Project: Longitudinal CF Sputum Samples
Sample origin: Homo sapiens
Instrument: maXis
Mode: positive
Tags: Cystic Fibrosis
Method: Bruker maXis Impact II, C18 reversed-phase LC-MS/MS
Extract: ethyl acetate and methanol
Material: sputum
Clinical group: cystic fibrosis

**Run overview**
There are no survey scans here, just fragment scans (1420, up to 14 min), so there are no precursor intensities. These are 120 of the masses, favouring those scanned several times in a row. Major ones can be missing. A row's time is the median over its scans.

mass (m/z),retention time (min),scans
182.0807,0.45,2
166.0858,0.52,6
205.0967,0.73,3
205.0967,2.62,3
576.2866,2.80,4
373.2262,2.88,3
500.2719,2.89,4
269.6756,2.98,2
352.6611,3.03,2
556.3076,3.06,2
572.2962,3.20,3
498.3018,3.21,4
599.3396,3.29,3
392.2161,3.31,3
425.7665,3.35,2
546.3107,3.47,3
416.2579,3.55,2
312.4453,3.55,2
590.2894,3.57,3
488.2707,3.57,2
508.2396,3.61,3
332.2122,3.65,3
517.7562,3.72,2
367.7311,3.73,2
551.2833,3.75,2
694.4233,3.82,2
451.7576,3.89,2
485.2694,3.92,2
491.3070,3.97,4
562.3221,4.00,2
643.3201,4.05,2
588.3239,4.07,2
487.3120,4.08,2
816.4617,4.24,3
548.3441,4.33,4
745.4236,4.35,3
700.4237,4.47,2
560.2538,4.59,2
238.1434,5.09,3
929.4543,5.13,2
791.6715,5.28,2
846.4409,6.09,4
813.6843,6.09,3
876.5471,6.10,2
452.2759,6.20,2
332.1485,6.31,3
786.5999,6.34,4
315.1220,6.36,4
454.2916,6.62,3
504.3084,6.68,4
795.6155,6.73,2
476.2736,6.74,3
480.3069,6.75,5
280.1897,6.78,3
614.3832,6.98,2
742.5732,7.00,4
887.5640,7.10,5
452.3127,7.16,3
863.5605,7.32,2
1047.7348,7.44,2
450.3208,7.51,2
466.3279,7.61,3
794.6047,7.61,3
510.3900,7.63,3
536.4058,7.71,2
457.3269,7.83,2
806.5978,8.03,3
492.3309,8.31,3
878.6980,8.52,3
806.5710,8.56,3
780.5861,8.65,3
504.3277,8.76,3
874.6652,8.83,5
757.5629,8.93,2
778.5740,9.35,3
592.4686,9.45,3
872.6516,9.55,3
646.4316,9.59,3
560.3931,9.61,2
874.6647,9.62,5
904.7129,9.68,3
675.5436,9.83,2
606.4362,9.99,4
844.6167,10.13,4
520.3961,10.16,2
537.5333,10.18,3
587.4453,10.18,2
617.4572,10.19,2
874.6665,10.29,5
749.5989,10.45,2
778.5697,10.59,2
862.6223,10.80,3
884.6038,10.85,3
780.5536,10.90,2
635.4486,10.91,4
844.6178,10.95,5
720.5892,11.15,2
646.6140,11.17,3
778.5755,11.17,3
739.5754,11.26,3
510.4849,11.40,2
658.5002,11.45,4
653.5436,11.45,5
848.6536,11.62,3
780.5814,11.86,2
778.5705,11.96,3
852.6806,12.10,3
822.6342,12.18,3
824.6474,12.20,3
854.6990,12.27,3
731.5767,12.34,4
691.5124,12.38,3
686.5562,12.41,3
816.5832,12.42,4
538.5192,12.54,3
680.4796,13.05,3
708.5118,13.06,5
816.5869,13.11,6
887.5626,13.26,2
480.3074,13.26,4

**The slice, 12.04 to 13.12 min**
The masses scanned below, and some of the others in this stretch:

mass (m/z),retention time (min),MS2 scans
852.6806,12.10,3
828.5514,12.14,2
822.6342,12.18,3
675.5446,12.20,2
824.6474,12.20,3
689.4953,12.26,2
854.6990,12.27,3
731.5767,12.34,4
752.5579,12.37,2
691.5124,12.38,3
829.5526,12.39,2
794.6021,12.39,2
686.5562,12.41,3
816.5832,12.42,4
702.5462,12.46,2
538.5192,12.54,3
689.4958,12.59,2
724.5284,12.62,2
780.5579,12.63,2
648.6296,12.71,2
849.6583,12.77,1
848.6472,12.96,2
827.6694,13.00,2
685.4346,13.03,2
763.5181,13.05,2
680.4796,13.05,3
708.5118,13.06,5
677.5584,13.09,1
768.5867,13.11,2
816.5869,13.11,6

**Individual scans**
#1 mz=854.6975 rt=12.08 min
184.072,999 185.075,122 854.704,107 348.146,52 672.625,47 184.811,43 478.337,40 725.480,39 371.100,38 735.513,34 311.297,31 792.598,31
Lipid: PC O-42:3 (C50H96NO7P, [M+H]+). Sum composition; the individual chains are not resolved.
Assigned peaks:
- 672.625: C44H82NO3+
- 854.704: C50H97NO7P+ precursor

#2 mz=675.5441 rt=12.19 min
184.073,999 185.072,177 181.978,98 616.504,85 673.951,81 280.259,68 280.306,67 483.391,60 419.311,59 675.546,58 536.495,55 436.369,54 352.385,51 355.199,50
sphingomyelin; SM 32:1;O2; C37H75N2O6P; [M+H]+. Only the total of carbons and double bonds is known.
Assigned peaks:
- 616.504: C35H71NO5P+
- 675.546: C37H76N2O6P+ precursor

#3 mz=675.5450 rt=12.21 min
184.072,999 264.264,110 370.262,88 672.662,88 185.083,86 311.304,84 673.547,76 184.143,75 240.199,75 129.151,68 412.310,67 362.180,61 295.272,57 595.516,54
Level 3: SM 32:1;O2 | C37H75N2O6P | [M+H]+.
Assigned peaks:
- 295.272: C18H35N2O+
- 311.304: C19H39N2O+

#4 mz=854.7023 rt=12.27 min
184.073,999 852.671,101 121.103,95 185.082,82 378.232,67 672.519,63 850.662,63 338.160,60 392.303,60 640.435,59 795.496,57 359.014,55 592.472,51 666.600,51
Lipid: PC O-42:3 (C50H96NO7P, [M+H]+).
Assigned peaks:
- 592.472: C32H67NO6P+

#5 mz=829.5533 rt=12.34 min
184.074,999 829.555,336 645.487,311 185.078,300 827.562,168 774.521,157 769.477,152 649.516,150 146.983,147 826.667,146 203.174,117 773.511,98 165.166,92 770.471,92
A weak lead: PC 40:9, C48H78NO8P, [M+H]+. What was isolated is the M+1 isotope of that ion.

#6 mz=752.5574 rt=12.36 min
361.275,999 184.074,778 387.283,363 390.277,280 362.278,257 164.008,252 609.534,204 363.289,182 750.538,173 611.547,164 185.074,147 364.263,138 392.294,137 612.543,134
Composition C43H79NO7P+; not identified further.
Assigned peaks:
- 363.289: C23H39O3+
- 364.263: C25H34NO+
- 392.294: C27H38NO+
- 609.534: C38H74O3P+
- 611.547: C38H76O3P+
- 612.543: C37H75NO3P+

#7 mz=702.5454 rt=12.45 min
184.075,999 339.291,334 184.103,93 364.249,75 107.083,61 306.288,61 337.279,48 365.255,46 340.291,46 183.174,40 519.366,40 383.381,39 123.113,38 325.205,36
Composition C39H77NO7P+; not identified further.
Assigned peaks:
- 183.174: C12H23O+
- 364.249: C21H34NO4+

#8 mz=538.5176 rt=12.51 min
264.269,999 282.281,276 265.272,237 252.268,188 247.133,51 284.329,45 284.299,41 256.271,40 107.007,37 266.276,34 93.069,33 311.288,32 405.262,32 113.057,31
Cer 18:1;O2/16:0, C34H67NO3, [M+H]+ (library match). Double-bond positions are not determined.
Assigned peaks:
- 252.268: C17H34N+
- 264.269: C18H34N+

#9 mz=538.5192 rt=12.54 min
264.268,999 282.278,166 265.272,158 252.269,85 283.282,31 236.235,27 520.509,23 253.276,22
ceramide; Cer 18:1;O2/16:0; C34H67NO3; [M+H]+.
Assigned peaks:
- 252.269: C17H34N+
- 264.268: C18H34N+
- 282.278: C18H36NO+

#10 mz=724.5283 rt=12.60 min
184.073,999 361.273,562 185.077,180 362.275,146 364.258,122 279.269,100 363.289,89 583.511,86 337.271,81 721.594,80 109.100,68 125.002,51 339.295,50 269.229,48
Composition C41H75NO7P+; not identified further.
Assigned peaks:
- 109.100: C8H13+
- 279.269: C19H35O+
- 337.271: C21H37O3+
- 361.273: C23H37O3+
- 363.289: C23H39O3+
- 364.258: C18H39NO4P+

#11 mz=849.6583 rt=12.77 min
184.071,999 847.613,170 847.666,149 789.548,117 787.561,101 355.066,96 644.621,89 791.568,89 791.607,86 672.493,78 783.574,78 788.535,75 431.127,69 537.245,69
Tentative composition C50H91NO7P+. What was isolated is the M+1 isotope of that ion.

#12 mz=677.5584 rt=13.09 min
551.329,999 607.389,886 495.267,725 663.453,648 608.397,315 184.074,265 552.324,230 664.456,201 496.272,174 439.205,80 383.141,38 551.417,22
Tentative composition C37H78N2O6P+. Some main peaks are unassigned, so the spectrum may be mixed.

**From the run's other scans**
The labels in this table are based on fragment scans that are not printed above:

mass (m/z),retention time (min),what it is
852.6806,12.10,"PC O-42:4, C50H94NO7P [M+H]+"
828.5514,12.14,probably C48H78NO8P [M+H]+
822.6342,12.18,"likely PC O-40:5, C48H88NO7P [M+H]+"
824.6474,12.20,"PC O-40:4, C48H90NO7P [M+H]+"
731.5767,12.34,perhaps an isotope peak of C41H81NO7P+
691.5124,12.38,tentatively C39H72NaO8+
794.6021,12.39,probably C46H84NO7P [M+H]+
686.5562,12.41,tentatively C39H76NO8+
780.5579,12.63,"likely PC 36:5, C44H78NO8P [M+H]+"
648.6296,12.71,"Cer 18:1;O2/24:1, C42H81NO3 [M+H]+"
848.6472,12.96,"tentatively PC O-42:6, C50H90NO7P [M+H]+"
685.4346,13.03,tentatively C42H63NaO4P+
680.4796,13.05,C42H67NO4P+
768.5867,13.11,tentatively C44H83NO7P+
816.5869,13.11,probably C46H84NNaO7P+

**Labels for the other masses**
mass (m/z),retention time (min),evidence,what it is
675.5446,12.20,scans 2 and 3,"SM 32:1;O2, C37H75N2O6P [M+H]+"
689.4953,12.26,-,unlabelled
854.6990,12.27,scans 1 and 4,"PC O-42:3, C50H96NO7P [M+H]+"
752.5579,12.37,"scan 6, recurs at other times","C43H79NO7P+ (perhaps background, or a peak's tail)"
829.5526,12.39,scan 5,perhaps an isotope peak of C48H79NO8P+
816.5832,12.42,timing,probably [M+Na]+ of the molecule that gives 794.6021 (C46H84NO7P)
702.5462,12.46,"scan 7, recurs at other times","C39H77NO7P+ (perhaps background, or a peak's tail)"
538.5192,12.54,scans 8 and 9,"putatively Cer 18:1;O2/16:0, C34H67NO3 [M+H]+"
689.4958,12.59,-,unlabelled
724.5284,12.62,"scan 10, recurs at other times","C41H75NO7P+ (perhaps background, or a peak's tail)"
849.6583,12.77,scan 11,perhaps an isotope peak of C50H91NO7P+
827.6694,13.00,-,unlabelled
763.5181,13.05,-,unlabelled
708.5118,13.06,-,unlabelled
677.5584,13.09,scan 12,tentatively C37H78N2O6P+ (the spectrum may be mixed)

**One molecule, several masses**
- At 12.39 min, 2 masses probably come from one molecule, C46H84NO7P: 794.6021 [M+H]+ and 816.5832 [M+Na]+.